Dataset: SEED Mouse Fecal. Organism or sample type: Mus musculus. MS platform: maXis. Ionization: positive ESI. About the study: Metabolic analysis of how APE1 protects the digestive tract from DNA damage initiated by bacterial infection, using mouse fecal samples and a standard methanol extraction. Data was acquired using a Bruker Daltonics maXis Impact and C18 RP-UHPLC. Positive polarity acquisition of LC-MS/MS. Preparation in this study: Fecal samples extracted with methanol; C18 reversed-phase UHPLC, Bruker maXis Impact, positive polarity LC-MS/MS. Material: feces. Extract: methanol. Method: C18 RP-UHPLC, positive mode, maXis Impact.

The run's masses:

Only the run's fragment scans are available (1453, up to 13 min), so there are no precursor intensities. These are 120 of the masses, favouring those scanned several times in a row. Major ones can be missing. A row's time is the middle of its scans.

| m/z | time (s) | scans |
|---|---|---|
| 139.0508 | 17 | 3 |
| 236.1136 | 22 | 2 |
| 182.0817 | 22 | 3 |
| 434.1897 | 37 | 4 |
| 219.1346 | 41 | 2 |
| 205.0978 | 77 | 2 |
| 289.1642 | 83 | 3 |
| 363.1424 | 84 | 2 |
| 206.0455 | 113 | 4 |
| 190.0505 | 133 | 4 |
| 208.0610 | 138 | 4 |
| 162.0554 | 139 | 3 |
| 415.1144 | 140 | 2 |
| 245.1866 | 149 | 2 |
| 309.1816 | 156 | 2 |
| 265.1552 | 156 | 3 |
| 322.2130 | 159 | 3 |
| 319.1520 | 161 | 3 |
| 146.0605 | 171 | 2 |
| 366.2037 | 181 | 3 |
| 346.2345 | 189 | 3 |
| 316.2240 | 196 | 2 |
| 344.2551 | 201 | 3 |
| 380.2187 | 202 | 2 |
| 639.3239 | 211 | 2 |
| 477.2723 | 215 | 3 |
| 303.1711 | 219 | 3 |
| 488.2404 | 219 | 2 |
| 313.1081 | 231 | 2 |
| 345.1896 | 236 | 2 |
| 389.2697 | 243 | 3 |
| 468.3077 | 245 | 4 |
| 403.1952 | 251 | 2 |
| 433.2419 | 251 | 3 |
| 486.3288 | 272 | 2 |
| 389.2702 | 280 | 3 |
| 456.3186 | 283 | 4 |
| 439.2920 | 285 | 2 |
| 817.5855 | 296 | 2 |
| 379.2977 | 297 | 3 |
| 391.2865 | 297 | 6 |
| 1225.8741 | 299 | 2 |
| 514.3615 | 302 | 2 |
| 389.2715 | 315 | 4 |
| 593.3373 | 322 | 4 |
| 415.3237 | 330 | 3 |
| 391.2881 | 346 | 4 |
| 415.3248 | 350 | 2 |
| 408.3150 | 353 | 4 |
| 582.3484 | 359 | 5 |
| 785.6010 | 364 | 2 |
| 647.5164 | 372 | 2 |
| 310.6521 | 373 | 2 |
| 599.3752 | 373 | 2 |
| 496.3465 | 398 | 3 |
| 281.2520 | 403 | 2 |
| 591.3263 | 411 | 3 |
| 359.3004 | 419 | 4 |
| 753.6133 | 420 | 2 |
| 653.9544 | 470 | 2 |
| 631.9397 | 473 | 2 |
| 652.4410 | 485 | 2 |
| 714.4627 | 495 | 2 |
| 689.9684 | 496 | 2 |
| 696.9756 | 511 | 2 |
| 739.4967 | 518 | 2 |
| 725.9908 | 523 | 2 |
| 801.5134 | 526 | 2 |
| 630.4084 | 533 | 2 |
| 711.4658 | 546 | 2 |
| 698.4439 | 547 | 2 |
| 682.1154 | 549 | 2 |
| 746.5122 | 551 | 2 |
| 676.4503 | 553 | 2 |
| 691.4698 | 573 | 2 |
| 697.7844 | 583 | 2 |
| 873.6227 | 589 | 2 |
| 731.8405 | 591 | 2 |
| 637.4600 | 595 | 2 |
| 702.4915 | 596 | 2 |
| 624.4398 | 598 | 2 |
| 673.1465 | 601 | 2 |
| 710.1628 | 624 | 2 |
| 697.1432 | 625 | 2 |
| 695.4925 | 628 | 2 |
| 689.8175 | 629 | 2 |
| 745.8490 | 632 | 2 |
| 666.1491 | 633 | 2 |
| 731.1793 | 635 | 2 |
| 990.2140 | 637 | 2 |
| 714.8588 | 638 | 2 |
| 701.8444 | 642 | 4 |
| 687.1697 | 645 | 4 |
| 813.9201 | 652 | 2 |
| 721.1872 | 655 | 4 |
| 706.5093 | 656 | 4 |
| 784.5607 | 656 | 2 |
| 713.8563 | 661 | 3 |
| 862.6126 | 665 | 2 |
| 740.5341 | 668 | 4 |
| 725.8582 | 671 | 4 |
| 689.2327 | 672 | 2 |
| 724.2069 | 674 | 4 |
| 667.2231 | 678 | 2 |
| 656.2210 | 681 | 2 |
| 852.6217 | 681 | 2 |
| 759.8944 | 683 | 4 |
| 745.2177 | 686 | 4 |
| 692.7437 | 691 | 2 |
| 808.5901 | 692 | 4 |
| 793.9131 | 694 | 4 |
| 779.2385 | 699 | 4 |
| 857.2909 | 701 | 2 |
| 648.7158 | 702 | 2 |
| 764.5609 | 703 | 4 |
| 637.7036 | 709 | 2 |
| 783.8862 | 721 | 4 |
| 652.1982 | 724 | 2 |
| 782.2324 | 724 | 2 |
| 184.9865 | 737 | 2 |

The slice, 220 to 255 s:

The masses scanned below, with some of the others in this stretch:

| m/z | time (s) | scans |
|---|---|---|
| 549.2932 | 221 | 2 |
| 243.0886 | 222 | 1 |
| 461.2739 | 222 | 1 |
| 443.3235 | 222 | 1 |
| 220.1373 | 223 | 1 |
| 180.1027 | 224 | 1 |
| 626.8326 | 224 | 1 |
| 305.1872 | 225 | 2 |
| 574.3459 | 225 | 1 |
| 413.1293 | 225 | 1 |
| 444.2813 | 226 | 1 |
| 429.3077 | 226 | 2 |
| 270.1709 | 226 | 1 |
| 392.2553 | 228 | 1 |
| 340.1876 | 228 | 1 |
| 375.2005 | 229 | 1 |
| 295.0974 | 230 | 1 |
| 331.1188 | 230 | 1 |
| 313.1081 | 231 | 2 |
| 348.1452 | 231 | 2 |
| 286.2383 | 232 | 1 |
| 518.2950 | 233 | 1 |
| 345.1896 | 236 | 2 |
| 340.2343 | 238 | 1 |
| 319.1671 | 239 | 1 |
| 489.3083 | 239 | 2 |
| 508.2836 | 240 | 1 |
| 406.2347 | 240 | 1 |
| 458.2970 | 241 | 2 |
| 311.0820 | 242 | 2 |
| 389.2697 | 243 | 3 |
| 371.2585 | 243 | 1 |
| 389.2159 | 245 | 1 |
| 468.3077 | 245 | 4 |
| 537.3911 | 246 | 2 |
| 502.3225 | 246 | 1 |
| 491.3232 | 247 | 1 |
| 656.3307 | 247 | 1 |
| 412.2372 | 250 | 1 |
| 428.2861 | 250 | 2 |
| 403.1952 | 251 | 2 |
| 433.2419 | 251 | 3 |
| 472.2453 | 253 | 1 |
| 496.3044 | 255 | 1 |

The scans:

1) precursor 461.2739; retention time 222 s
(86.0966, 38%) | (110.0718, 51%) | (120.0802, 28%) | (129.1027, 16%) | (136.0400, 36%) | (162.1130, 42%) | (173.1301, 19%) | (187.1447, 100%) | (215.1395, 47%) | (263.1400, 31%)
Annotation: Fragments with one fitting formula: 86.0966 C5H12N+. Possible markers: 86.0966 (leucine or isoleucine immonium).

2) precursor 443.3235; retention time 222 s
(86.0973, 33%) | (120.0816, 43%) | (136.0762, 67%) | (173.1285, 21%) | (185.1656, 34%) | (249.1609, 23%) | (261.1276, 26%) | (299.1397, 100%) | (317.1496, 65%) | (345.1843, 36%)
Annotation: Ion formula C22H43N4O5+; adduct and structure open. This scan alone may not settle the call. Much of the strong signal is not assigned to this ion.

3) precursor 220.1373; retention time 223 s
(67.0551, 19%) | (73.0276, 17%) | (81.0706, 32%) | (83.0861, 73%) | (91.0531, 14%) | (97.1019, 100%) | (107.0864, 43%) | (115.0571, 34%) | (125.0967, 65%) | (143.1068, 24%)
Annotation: Tentative composition C10H22NO2S+. The call may need more than this one scan. Estimated probability 0.80.
Peak formulas, by exact mass: 67.0551 = C5H7+ | 73.0276 = C3H5O2+ | 81.0706 = C6H9+ | 83.0861 = C6H11+ | 97.1019 = C7H13+ | 107.0864 = C8H11+ | 115.0571 = C6H11S+ | 125.0967 = C8H13O+ | 143.1068 = C8H15O2+ (C2H7NS lost)

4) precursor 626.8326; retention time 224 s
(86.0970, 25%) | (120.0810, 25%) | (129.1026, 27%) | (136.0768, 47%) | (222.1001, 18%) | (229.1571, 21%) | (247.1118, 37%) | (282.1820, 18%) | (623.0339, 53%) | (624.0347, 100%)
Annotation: Fragments with one fitting formula: 120.0810 C8H10N+, 86.0970 C5H12N+. Possible markers: 120.0810 (phenylalanine immonium), 86.0970 (leucine or isoleucine immonium).

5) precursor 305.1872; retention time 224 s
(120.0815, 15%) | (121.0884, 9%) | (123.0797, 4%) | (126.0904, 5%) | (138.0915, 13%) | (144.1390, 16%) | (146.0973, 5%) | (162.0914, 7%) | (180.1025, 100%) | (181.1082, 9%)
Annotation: Tentative composition C17H25N2O3+. This scan alone may not settle the call. Estimated probability 0.85.
Peak formulas, by exact mass: 120.0815 = C8H10N+ | 138.0915 = C8H12NO+ | 144.1390 = C8H18NO+ | 146.0973 = C10H12N+ | 162.0914 = C10H12NO+ | 180.1025 = C10H14NO2+

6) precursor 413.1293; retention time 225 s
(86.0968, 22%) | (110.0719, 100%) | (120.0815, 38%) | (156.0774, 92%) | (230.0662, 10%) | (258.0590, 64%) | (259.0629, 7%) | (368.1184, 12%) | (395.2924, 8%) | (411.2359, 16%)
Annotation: Fragments with one fitting formula: 120.0815 C8H10N+, 86.0968 C5H12N+. Possible markers: 120.0815 (phenylalanine immonium), 86.0968 (leucine or isoleucine immonium). Ranked ion formulas (unconfirmed): C20H21N4O4S+ 0.22.

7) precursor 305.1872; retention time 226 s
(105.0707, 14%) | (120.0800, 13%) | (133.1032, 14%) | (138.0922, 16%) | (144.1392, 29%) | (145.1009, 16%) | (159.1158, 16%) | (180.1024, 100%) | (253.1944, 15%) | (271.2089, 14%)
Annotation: Tentative composition C17H25N2O3+. This scan alone may not settle the call. Estimated probability 0.85.
Peak formulas, by exact mass: 105.0707 = C8H9+ | 138.0922 = C8H12NO+ | 144.1392 = C8H18NO+ | 145.1009 = C11H13+ | 180.1024 = C10H14NO2+

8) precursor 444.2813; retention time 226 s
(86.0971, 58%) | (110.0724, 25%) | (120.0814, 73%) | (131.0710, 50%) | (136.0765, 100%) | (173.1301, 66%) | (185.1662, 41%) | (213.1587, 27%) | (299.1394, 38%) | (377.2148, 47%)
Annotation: Fragments with one fitting formula: 120.0814 C8H10N+, 86.0971 C5H12N+. Possible markers: 120.0814 (phenylalanine immonium), 86.0971 (leucine or isoleucine immonium).

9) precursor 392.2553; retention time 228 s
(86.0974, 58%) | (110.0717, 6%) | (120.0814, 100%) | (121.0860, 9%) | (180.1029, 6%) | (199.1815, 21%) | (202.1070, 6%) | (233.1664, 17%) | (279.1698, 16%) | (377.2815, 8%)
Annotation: C21H34N3O4+; most likely C21H33N3O4 as [M+H]+. No structure assigned. Estimated probability 0.96.
Chance of each structure for C21H33N3O4 [M+H]+: Leu-Leu-Phe, CC(C)CC(N)C(=O)NC(CC(C)C)C(=O)NC(Cc1ccccc1)C(=O)O, p=0.23 | Ile-Leu-Phe, CCC(C)C(N)C(=O)NC(CC(C)C)C(=O)NC(Cc1ccccc1)C(=O)O, p=0.04 | Leu-Ile-Phe, CCC(C)C(NC(=O)C(N)CC(C)C)C(=O)NC(Cc1ccccc1)C(=O)O, p=0.03 | not listed, p=0.70
Peak formulas, by exact mass: 86.0974 = C5H12N+ | 110.0717 = C5H8N3+ | 120.0814 = C8H10N+ | 180.1029 = C10H14NO2+ | 199.1815 = C11H23N2O+ | 202.1070 = C9H16NO4+ | 233.1664 = C14H21N2O+ | 279.1698 = C15H23N2O3+

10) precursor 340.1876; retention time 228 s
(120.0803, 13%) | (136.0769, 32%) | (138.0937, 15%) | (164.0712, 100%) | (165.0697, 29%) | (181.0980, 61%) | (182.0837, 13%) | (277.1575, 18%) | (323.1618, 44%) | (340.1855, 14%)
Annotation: Tentative composition C16H26N3O5+. This scan alone may not settle the call. Estimated probability 0.78.
Peak formulas, by exact mass: 120.0803 = C8H10N+ | 136.0769 = C8H10NO+ | 164.0712 = C9H10NO2+ | 165.0697 = C13H9+ | 181.0980 = C9H13N2O2+ | 182.0837 = C12H10N2+• | 277.1575 = C15H21N2O3+ (CH5NO2 lost) | 323.1618 = C16H23N2O5+ (NH3 lost) | 340.1855 = C16H26N3O5+ precursor

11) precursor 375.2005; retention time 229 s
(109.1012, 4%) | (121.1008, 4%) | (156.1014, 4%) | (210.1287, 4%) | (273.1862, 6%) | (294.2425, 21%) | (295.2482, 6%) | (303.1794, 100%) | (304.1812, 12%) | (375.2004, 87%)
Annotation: C16H32NaO8+; most likely C16H32O8 as [M+Na]+. No structure assigned. Estimated probability 0.88. Likely class: Carboxylic acids and derivatives. This scan alone may not settle the call.
Chance of each structure for C16H32O8 [M+Na]+: CCCOCCOCCOCCOCCOCCOCCC(=O)O, p=0.08 | CC(C)OCCOCCOCCOCCOCCOCCC(=O)O, p=0.06 | not listed, p=0.86

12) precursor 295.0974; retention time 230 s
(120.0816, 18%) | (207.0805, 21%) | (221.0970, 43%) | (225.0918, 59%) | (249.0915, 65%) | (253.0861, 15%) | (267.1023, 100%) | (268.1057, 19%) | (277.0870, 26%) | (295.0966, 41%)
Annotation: Neutral losses: H2O to 277.0870, CO to 267.1023, CH2O2 to 249.0915, C2H2O3 to 221.0970. Ranked ion formulas (unconfirmed): C18H15O4+ 0.81; C10H19N2O6S+ 0.14. If C18H15O4+: assigned ions: 277.0870 C18H13O3+, 267.1023 C17H15O3+, 253.0861 C16H13O3+, 249.0915 C17H13O2+, 225.0918 C15H13O2+, 221.0970 C16H13O+, 207.0805 C15H11O+. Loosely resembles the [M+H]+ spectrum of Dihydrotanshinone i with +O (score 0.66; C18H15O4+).

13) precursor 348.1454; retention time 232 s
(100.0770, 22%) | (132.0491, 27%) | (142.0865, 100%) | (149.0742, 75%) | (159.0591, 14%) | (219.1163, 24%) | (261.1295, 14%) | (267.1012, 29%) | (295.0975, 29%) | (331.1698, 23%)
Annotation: Tentative composition C18H22NO6+. This scan alone may not settle the call.

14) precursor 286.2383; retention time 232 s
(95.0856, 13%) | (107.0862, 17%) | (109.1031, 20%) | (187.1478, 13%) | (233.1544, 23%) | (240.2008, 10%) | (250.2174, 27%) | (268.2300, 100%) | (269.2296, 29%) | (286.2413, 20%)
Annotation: C16H32NO3+; most likely C16H31NO3 as [M+H]+. No structure assigned. Estimated probability 0.76.
Peak formulas, by exact mass: 95.0856 = C7H11+ | 107.0862 = C8H11+ | 187.1478 = C14H19+ | 250.2174 = C16H28NO+ (2 H2O lost) | 268.2300 = C16H30NO2+ (H2O lost) | 286.2413 = C16H32NO3+ precursor

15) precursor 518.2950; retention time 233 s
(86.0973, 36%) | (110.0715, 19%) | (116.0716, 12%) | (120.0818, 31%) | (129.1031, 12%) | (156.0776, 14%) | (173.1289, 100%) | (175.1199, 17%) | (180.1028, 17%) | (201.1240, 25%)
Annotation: Fragments with one fitting formula: 120.0818 C8H10N+, 116.0716 C5H10NO2+, 86.0973 C5H12N+. Possible markers: 120.0818 (phenylalanine immonium), 86.0973 (leucine or isoleucine immonium).

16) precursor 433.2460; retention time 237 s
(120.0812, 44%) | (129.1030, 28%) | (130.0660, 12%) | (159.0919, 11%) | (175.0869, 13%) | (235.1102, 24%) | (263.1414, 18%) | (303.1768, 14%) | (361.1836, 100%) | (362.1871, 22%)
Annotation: Fragments with one fitting formula: 159.0919 C10H11N2+, 130.0660 C9H8N+, 120.0812 C8H10N+. Possible markers: 120.0812 (phenylalanine immonium).

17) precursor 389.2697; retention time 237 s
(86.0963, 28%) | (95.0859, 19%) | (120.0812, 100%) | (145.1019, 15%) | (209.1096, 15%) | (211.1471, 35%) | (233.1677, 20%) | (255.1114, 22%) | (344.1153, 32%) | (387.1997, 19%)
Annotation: Fragments with one fitting formula: 145.1019 C11H13+, 120.0812 C8H10N+, 95.0859 C7H11+, 86.0963 C5H12N+. Possible markers: 120.0812 (phenylalanine immonium), 86.0963 (leucine or isoleucine immonium).

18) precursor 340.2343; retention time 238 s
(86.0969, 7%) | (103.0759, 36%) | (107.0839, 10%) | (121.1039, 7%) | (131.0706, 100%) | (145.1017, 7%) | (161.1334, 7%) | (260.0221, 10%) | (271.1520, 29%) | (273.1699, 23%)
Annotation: Fragments with one fitting formula: 145.1017 C11H13+, 86.0969 C5H12N+. Ranked ion formulas (unconfirmed): C15H34NO7+ 0.20.

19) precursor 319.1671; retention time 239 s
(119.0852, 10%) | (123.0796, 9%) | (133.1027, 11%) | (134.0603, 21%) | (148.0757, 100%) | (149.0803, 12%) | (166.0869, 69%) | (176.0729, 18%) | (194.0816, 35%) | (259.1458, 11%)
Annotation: C17H23N2O4+; most likely C17H22N2O4 as [M+H]+. No structure assigned. Estimated probability 0.83.
Peak formulas, by exact mass: 119.0852 = C9H11+ | 133.1027 = C10H13+ | 134.0603 = C8H8NO+ | 148.0757 = C9H10NO+ | 166.0869 = C9H12NO2+ | 194.0816 = C10H12NO3+ | 259.1458 = C15H19N2O2+ (C2H4O2 lost)

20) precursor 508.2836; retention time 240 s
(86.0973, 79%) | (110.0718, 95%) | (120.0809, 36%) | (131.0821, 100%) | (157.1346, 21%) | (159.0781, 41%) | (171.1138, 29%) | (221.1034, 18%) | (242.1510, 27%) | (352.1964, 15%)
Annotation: Fragments with one fitting formula: 120.0809 C8H10N+, 86.0973 C5H12N+. Possible markers: 120.0809 (phenylalanine immonium), 86.0973 (leucine or isoleucine immonium).

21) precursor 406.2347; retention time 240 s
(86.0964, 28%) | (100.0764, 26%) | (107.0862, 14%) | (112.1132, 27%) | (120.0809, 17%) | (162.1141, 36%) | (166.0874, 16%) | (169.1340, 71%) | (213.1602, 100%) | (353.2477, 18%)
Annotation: Tentative composition C21H32N3O5+. Estimated probability 0.54.
Peak formulas, by exact mass: 86.0964 = C5H12N+ | 100.0764 = C5H10NO+ | 107.0862 = C8H11+ | 112.1132 = C7H14N+ | 120.0809 = C8H10N+ | 162.1141 = C7H16NO3+ | 166.0874 = C9H12NO2+ | 169.1340 = C9H17N2O+ | 213.1602 = C11H21N2O2+

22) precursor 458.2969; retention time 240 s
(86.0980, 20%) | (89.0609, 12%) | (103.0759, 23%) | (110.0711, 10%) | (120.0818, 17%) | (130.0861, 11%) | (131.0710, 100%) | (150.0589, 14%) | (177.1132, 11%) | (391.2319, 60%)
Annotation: Fragments with one fitting formula: 120.0818 C8H10N+, 89.0609 C4H9O2+, 86.0980 C5H12N+. Possible markers: 120.0818 (phenylalanine immonium), 86.0980 (leucine or isoleucine immonium).

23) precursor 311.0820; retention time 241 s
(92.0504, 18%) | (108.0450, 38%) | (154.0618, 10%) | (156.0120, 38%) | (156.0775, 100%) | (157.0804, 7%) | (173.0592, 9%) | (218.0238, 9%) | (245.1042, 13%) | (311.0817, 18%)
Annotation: Likely Sulfadimethoxine, COc1cc(NS(=O)(=O)c2ccc(N)cc2)nc(OC)n1 (C12H14N4O4S, [M+H]+). Estimated probability 0.79. Likely class: Benzene and substituted derivatives.
Chance of each structure for C12H14N4O4S [M+H]+: Sulfadimethoxine, COc1cc(NS(=O)(=O)c2ccc(N)cc2)nc(OC)n1, p=0.79 | sulphamoprine, COc1cc(OC)nc(NS(=O)(=O)c2ccc(N)cc2)n1, p=0.09 | Sulfadoxine, COc1ncnc(NS(=O)(=O)c2ccc(N)cc2)c1OC, p=0.05 | not listed, p=0.07
Peak formulas, by exact mass: 92.0504 = C6H6N+ (piece *c1ccc(N)cc1) | 108.0450 = C6H6NO+ | 154.0618 = C6H8N3O2+ (piece *Nc1cc(OC)nc(OC)n1) | 156.0120 = C6H6NO2S+ (piece *S(=O)(=O)c1ccc(N)cc1) | 156.0775 = C6H10N3O2+ (piece *Nc1cc(OC)nc(OC)n1) | 218.0238 = C6H8N3O4S+ (piece *S(=O)(=O)Nc1cc(OC)nc(OC)n1) | 245.1042 = C12H13N4O2+ (H2O2S lost) | 311.0817 = C12H15N4O4S+ precursor

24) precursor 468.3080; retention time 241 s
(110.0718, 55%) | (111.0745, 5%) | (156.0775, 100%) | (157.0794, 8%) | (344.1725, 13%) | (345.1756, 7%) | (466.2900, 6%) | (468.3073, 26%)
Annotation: Tentative composition C24H42N3O6+. Estimated probability 0.64.
Peak formulas, by exact mass: 110.0718 = C5H8N3+ | 156.0775 = C6H10N3O2+ | 468.3073 = C24H42N3O6+ precursor

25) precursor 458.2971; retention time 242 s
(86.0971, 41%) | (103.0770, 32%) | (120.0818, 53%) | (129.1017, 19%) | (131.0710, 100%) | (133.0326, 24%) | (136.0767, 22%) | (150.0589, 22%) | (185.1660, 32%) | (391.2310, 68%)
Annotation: Tentative composition C21H40N5O6+. The call may need more than this one scan. Estimated probability 0.56.
Peak formulas, by exact mass: 86.0971 = C5H12N+ | 103.0770 = C5H11O2+ | 120.0818 = C8H10N+ | 131.0710 = C6H11O3+ | 136.0767 = C8H10NO+ | 185.1660 = C10H21N2O+

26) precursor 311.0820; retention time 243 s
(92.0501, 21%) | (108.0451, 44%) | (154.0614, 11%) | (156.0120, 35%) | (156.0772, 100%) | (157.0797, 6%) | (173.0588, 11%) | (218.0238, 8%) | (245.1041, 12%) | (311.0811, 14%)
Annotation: Likely Sulfadimethoxine, COc1cc(NS(=O)(=O)c2ccc(N)cc2)nc(OC)n1 (C12H14N4O4S, [M+H]+). Estimated probability 0.79. Likely class: Benzene and substituted derivatives.
Chance of each structure for C12H14N4O4S [M+H]+: Sulfadimethoxine, COc1cc(NS(=O)(=O)c2ccc(N)cc2)nc(OC)n1, p=0.79 | sulphamoprine, COc1cc(OC)nc(NS(=O)(=O)c2ccc(N)cc2)n1, p=0.09 | Sulfadoxine, COc1ncnc(NS(=O)(=O)c2ccc(N)cc2)c1OC, p=0.05 | not listed, p=0.07
Peak formulas, by exact mass: 92.0501 = C6H6N+ (piece *c1ccc(N)cc1) | 108.0451 = C6H6NO+ | 154.0614 = C6H8N3O2+ (piece *Nc1cc(OC)nc(OC)n1) | 156.0120 = C6H6NO2S+ (piece *S(=O)(=O)c1ccc(N)cc1) | 156.0772 = C6H10N3O2+ (piece *Nc1cc(OC)nc(OC)n1) | 173.0588 = C9H7N3O+• | 218.0238 = C6H8N3O4S+ (piece *S(=O)(=O)Nc1cc(OC)nc(OC)n1) | 245.1041 = C12H13N4O2+ (H2O2S lost) | 311.0811 = C12H15N4O4S+ precursor

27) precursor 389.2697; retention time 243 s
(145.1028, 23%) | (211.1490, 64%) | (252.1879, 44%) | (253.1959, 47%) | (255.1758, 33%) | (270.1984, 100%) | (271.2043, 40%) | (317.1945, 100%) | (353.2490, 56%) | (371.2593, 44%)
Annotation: Ion formula C24H37O4+; adduct and structure open. Estimated probability 1.00. Likely class: Steroids and steroid derivatives.
Peak formulas, by exact mass: 145.1028 = C11H13+ | 211.1490 = C16H19+ | 252.1879 = C19H24+• | 253.1959 = C19H25+ | 255.1758 = C18H23O+ | 270.1984 = C19H26O+• | 353.2490 = C24H33O2+ (2 H2O lost) | 371.2593 = C24H35O3+ (H2O lost)

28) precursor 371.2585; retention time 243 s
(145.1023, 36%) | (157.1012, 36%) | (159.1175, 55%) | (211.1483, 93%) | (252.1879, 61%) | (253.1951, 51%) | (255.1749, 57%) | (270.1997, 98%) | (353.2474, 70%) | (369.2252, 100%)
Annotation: Ion formula C24H35O3+; adduct and structure open. Estimated probability 0.99. Likely class: Steroids and steroid derivatives.
Peak formulas, by exact mass: 145.1023 = C11H13+ | 157.1012 = C12H13+ | 159.1175 = C12H15+ | 211.1483 = C16H19+ | 252.1879 = C19H24+• | 253.1951 = C19H25+ | 255.1749 = C18H23O+ | 270.1997 = C19H26O+• | 353.2474 = C24H33O2+ (H2O lost)

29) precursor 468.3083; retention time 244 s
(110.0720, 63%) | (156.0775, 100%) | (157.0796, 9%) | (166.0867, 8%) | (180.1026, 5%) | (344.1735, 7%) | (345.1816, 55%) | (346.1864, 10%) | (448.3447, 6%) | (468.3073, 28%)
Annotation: C24H42N3O6+; most likely C24H41N3O6 as [M+H]+. No structure assigned. This scan alone may not settle the call. Estimated probability 0.71.
Peak formulas, by exact mass: 110.0720 = C5H8N3+ | 156.0775 = C6H10N3O2+ | 166.0867 = C9H12NO2+ | 180.1026 = C10H14NO2+ | 468.3073 = C24H42N3O6+ precursor

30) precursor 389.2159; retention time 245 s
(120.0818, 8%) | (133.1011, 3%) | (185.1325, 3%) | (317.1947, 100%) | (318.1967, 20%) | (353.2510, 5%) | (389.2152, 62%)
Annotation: Tentative composition C17H34NaO8+. Estimated probability 0.80.
Chance of each structure for C17H34O8 [M+Na]+: CCCCOCCOCCOCCOCCOCCOCCC(=O)O, p=0.37 | not listed, p=0.63
Peak formulas, by exact mass: 317.1947 = C14H30NaO6+ (C3H4O2 lost) | 389.2152 = C17H34NaO8+ precursor

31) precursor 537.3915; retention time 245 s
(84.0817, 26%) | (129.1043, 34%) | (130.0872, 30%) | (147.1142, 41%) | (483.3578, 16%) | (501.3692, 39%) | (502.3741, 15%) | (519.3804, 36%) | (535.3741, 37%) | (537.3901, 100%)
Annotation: C30H53N2O6+; most likely C30H52N2O6 as [M+H]+. No structure assigned. Estimated probability 0.88. Likely class: Steroids and steroid derivatives.
Peak formulas, by exact mass: 84.0817 = C5H10N+ | 130.0872 = C6H12NO2+ | 147.1142 = C6H15N2O2+ | 501.3692 = C30H49N2O4+ (2 H2O lost) | 519.3804 = C30H51N2O5+ (H2O lost) | 537.3901 = C30H53N2O6+ precursor

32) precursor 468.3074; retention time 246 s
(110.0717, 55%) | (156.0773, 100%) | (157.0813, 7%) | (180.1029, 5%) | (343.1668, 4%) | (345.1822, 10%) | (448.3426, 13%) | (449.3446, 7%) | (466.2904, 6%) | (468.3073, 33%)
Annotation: Tentative composition C24H42N3O6+. Estimated probability 0.64.
Peak formulas, by exact mass: 110.0717 = C5H8N3+ | 156.0773 = C6H10N3O2+ | 180.1029 = C10H14NO2+ | 468.3073 = C24H42N3O6+ precursor

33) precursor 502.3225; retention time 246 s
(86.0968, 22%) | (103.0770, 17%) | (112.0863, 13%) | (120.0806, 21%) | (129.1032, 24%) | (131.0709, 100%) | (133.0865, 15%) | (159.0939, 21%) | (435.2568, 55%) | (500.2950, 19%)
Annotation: Fragments with one fitting formula: 103.0770 C5H11O2+, 86.0968 C5H12N+. Possible markers: 86.0968 (leucine or isoleucine immonium).

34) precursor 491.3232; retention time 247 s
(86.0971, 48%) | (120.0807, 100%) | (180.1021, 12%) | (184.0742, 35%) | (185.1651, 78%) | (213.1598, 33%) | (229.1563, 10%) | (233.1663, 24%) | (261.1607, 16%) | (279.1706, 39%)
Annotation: Fragments with one fitting formula: 86.0971 C5H12N+.

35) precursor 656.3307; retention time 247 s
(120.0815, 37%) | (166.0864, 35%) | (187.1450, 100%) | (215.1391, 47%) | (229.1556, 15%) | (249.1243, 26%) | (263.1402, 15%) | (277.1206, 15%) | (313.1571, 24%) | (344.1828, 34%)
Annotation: Tentative composition C33H46N5O9+. Estimated probability 0.56. Likely class: Carboxylic acids and derivatives.
Peak formulas, by exact mass: 120.0815 = C8H10N+ | 166.0864 = C9H12NO2+ | 187.1450 = C9H19N2O2+ | 215.1391 = C10H19N2O3+ | 229.1556 = C11H21N2O3+ | 249.1243 = C13H17N2O3+ | 263.1402 = C14H19N2O3+ | 277.1206 = C14H17N2O4+ | 313.1571 = C18H21N2O3+ | 344.1828 = C15H26N3O6+

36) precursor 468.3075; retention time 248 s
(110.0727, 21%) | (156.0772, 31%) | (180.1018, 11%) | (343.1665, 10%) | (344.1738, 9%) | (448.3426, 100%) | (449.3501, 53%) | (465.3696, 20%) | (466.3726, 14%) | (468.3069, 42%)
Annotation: Tentative composition C24H42N3O6+. This scan alone may not settle the call. Much of the strong signal is not assigned to this ion.

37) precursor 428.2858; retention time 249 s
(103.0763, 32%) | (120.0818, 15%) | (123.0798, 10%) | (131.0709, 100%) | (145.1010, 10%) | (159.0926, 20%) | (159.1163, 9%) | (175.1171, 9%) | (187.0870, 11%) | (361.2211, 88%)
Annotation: Tentative composition C19H42NO9+. Another ion of the same compound would help confirm this. Estimated probability 0.80.
Peak formulas, by exact mass: 103.0763 = C5H11O2+ | 131.0709 = C6H11O3+ | 145.1010 = C11H13+

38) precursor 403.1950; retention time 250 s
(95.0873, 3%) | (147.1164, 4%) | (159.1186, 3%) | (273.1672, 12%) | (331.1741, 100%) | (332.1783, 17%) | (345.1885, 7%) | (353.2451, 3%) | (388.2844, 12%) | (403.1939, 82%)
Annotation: C17H32NaO9+; most likely C17H32O9 as [M+Na]+. No structure assigned. Estimated probability 0.79.
Chance of each structure for C17H32O9 [M+Na]+: C=CCOCCOCCOCCOCCOCCOCCOCC(=O)O, p=0.21 | C=COCCOCCOCCOCCOCCOCCOCCC(=O)O, p=0.13 | C=CC(=O)OCCOCCOCCOCCOCCOCCOCCO, p=0.04 | not listed, p=0.62
Peak formulas, by exact mass: 147.1164 = C11H15+ | 273.1672 = C12H26NaO5+ | 331.1741 = C14H28NaO7+ (C3H4O2 lost) | 345.1885 = C15H30NaO7+ (C2H2O2 lost) | 403.1939 = C17H32NaO9+ precursor

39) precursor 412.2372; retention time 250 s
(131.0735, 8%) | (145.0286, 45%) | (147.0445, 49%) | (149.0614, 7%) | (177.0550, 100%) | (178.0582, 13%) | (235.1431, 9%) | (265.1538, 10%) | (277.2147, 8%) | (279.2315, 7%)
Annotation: Unknown.

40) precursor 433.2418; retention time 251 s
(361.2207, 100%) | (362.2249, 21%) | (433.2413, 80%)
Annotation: C19H38NaO9+; most likely C19H38O9 as [M+Na]+. No structure assigned. Estimated probability 0.71.
Chance of each structure for C19H38O9 [M+Na]+: CCCCOCCOCCOCCOCCOCCOCCOCCC(=O)O, p=0.23 | not listed, p=0.77
Peak formulas, by exact mass: 361.2207 = C16H34NaO7+ (C3H4O2 lost) | 433.2413 = C19H38NaO9+ precursor

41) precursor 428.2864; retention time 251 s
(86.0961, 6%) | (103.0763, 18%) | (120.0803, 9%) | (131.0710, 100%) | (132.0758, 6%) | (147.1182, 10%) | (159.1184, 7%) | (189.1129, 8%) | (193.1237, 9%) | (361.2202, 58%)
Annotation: Elutes with scan 40, and the two masses fit one molecule, C19H38O9, as [M+Na]+ there and [M+NH4]+ here. That would make the ion C19H42NO9+.
Peak formulas, by exact mass: 103.0763 = C5H11O2+ | 131.0710 = C6H11O3+ | 147.1182 = C11H15+ | 159.1184 = C12H15+ | 189.1129 = C9H17O4+ | 193.1237 = C12H17O2+

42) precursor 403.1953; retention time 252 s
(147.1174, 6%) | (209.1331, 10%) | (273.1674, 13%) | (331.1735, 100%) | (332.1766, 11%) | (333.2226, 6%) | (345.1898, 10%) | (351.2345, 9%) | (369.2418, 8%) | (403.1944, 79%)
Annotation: C17H32NaO9+; most likely C17H32O9 as [M+Na]+. No structure assigned. This scan alone may not settle the call. Estimated probability 0.78.
Chance of each structure for C17H32O9 [M+Na]+: C=CCOCCOCCOCCOCCOCCOCCOCC(=O)O, p=0.17 | C=COCCOCCOCCOCCOCCOCCOCCC(=O)O, p=0.11 | C=CC(=O)OCCOCCOCCOCCOCCOCCOCCO, p=0.03 | not listed, p=0.69
Peak formulas, by exact mass: 147.1174 = C11H15+ | 209.1331 = C16H17+ | 273.1674 = C12H26NaO5+ | 331.1735 = C14H28NaO7+ (C3H4O2 lost) | 345.1898 = C15H30NaO7+ (C2H2O2 lost) | 403.1944 = C17H32NaO9+ precursor

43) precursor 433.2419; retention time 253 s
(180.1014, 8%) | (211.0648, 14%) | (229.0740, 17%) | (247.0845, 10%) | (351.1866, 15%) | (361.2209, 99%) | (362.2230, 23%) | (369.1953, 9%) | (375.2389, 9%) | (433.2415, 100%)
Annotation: Tentative composition C19H38NaO9+. This scan alone may not settle the call. Estimated probability 0.84.
Chance of each structure for C19H38O9 [M+Na]+: CCCCOCCOCCOCCOCCOCCOCCOCCC(=O)O, p=0.16 | not listed, p=0.84
Peak formulas, by exact mass: 361.2209 = C16H34NaO7+ (C3H4O2 lost) | 433.2415 = C19H38NaO9+ precursor

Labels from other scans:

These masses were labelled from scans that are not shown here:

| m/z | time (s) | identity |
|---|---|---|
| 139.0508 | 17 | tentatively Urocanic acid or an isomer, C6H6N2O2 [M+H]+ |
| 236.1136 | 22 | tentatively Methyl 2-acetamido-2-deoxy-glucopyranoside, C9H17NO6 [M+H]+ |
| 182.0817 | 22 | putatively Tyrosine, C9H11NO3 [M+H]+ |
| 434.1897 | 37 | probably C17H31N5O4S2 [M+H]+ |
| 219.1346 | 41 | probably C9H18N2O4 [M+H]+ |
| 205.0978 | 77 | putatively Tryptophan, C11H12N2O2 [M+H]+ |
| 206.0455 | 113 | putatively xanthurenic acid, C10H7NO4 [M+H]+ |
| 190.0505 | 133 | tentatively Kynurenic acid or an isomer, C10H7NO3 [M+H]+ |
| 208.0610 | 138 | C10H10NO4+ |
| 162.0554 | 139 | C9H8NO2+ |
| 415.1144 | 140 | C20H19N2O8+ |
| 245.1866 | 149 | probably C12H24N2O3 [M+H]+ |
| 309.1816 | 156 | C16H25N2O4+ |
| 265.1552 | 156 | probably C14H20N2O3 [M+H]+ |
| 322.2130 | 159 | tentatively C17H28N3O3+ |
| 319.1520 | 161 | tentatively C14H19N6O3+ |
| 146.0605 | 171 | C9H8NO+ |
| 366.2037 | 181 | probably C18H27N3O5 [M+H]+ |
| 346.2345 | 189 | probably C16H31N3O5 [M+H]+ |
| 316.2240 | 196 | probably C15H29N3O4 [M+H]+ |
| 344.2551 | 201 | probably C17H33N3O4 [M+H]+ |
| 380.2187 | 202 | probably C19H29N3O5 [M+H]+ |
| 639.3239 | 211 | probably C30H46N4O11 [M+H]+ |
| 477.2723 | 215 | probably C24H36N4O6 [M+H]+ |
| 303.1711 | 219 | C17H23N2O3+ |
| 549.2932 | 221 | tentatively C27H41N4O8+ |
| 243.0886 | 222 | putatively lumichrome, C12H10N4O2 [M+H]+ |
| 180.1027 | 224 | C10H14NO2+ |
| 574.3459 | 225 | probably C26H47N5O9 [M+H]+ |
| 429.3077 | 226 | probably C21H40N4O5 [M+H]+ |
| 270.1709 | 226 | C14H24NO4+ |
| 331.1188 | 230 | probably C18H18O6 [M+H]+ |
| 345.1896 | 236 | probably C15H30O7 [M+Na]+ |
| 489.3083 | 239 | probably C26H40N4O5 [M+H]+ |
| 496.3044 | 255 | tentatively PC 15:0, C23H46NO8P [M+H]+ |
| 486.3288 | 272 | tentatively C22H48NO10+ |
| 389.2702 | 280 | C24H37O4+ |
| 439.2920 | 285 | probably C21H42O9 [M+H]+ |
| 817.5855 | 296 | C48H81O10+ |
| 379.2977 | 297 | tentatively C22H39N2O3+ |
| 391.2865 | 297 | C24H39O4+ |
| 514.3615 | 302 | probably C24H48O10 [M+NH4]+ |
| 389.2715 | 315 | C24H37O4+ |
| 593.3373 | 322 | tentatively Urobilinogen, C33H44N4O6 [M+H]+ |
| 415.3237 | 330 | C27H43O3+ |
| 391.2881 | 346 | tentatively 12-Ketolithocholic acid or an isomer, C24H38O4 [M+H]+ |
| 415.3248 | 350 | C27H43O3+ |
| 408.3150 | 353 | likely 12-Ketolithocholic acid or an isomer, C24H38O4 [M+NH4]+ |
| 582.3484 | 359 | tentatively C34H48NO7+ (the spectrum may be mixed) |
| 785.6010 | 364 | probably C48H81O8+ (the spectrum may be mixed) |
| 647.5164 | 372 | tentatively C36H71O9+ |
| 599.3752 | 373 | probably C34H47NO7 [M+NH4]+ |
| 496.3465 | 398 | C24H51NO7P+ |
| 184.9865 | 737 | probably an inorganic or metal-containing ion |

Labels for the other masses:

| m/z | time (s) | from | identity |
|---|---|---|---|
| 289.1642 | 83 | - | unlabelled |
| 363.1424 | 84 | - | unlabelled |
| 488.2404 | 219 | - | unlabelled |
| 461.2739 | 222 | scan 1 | unlabelled |
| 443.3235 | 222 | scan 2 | probably C22H43N4O5+ (the spectrum may be mixed) |
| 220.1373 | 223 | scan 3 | tentatively C10H22NO2S+ |
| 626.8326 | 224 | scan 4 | unlabelled |
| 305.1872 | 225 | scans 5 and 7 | tentatively C17H25N2O3+ |
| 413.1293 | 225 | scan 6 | unlabelled |
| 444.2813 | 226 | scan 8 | unlabelled |
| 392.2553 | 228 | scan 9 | probably C21H33N3O4 [M+H]+ |
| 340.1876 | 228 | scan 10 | tentatively C16H26N3O5+ |
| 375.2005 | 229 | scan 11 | probably C16H32O8 [M+Na]+ |
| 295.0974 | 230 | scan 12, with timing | probably [M+H-2H2O]+ of the molecule that gives 331.1188 (C18H18O6) |
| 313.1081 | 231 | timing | probably [M+H-H2O]+ of the molecule that gives 331.1188 (C18H18O6) |
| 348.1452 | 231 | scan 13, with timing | probably [M+NH4]+ of the molecule that gives 331.1188 (C18H18O6) |
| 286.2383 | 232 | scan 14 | probably C16H31NO3 [M+H]+ |
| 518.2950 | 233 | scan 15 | unlabelled |
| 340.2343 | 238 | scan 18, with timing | probably [M+NH4]+ of the molecule that gives 345.1896 (C15H30O7) |
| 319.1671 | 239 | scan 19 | probably C17H22N2O4 [M+H]+ |
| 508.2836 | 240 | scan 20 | unlabelled |
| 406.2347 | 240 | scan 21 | tentatively C21H32N3O5+ |
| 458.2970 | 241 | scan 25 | tentatively C21H40N5O6+ |
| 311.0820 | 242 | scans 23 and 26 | likely Sulfadimethoxine, C12H14N4O4S [M+H]+, often an added standard |
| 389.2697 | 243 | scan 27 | C24H37O4+ |
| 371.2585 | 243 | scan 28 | C24H35O3+ |
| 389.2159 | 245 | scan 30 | tentatively C17H34NaO8+ |
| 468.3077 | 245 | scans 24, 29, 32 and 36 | probably C24H41N3O6 [M+H]+ |
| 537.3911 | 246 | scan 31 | probably C30H52N2O6 [M+H]+ |
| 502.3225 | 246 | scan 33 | unlabelled |
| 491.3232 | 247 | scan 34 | unlabelled |
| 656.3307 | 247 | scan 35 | tentatively C33H46N5O9+ |
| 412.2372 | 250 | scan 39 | unlabelled |
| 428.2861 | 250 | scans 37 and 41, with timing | probably [M+NH4]+ of the molecule that gives 433.2419 (C19H38O9) |
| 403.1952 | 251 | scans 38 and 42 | probably C17H32O9 [M+Na]+ |
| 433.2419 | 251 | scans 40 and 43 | probably C19H38O9 [M+Na]+ |
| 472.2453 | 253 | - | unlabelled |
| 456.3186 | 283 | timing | probably [M+NH4]+ of the molecule that gives 439.2920 (C21H42O9) |
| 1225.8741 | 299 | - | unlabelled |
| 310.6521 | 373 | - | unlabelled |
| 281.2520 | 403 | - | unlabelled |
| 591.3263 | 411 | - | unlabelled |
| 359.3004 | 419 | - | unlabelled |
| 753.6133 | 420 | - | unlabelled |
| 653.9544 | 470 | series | probably an ethoxylated polymer, in a series 44.026 Da apart in neutral mass |
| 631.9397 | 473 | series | probably an ethoxylated polymer, in a series 44.026 Da apart in neutral mass |
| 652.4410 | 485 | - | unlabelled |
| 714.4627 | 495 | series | probably an ethoxylated polymer, in a series 44.026 Da apart in neutral mass |
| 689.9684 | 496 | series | probably an ethoxylated polymer, in a series 44.026 Da apart in neutral mass |
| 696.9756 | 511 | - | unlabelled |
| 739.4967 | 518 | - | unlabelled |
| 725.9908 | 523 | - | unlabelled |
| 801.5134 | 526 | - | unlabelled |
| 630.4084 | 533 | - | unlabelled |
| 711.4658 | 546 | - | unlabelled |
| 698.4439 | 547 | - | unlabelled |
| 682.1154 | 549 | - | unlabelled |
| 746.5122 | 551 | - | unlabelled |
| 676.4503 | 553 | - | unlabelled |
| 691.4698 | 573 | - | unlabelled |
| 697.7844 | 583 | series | probably an ethoxylated polymer, in a series 44.026 Da apart in neutral mass |
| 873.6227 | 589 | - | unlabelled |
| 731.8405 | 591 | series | probably an ethoxylated polymer, in a series 44.026 Da apart in neutral mass |
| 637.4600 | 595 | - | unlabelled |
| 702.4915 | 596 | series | probably an ethoxylated polymer, in a series 44.026 Da apart in neutral mass |
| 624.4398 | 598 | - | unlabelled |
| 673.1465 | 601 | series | probably an ethoxylated polymer, in a series 44.026 Da apart in neutral mass |
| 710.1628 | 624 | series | probably an ethoxylated polymer, in a series 44.026 Da apart in neutral mass |
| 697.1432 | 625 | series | probably an ethoxylated polymer, in a series 44.026 Da apart in neutral mass |
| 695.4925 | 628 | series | probably an ethoxylated polymer, in a series 44.026 Da apart in neutral mass |
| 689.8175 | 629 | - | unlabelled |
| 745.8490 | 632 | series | probably an ethoxylated polymer, in a series 44.026 Da apart in neutral mass |
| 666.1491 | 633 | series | probably an ethoxylated polymer, in a series 44.026 Da apart in neutral mass |
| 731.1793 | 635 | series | probably an ethoxylated polymer, in a series 44.026 Da apart in neutral mass |
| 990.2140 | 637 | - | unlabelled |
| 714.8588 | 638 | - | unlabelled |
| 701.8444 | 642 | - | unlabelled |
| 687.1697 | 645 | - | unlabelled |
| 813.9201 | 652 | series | probably an ethoxylated polymer, in a series 44.026 Da apart in neutral mass |
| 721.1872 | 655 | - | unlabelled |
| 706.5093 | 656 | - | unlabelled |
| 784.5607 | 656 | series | probably an ethoxylated polymer, in a series 44.026 Da apart in neutral mass |
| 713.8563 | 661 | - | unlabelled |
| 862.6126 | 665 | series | probably an ethoxylated polymer, in a series 44.026 Da apart in neutral mass |
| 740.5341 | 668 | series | probably an ethoxylated polymer, in a series 44.026 Da apart in neutral mass |
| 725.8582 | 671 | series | probably an ethoxylated polymer, in a series 44.026 Da apart in neutral mass |
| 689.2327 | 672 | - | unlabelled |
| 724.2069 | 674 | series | probably an ethoxylated polymer, in a series 44.026 Da apart in neutral mass |
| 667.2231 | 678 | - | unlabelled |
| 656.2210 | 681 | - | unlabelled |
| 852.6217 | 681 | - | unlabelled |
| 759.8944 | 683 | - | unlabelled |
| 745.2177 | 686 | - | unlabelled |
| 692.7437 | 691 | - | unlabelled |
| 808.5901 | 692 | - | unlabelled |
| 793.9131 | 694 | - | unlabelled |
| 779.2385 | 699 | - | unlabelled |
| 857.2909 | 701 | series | probably an ethoxylated polymer, in a series 44.026 Da apart in neutral mass |
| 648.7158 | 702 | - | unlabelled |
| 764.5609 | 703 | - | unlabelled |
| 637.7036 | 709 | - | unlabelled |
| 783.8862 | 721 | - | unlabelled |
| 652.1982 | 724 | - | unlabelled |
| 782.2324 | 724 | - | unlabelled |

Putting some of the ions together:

- At 230 s, 4 masses probably come from one molecule, C18H18O6: 331.1188 [M+H]+, 348.1452 [M+NH4]+, 313.1081 [M+H-H2O]+ and 295.0974 [M+H-2H2O]+.
- At 236 s, 2 masses probably come from one molecule, C15H30O7: 345.1896 [M+Na]+ and 340.2343 [M+NH4]+.
- At 251 s, 2 masses probably come from one molecule, C19H38O9: 433.2419 [M+Na]+ and 428.2861 [M+NH4]+.
- At 285 s, 2 masses probably come from one molecule, C21H42O9: 439.2920 [M+H]+ and 456.3186 [M+NH4]+.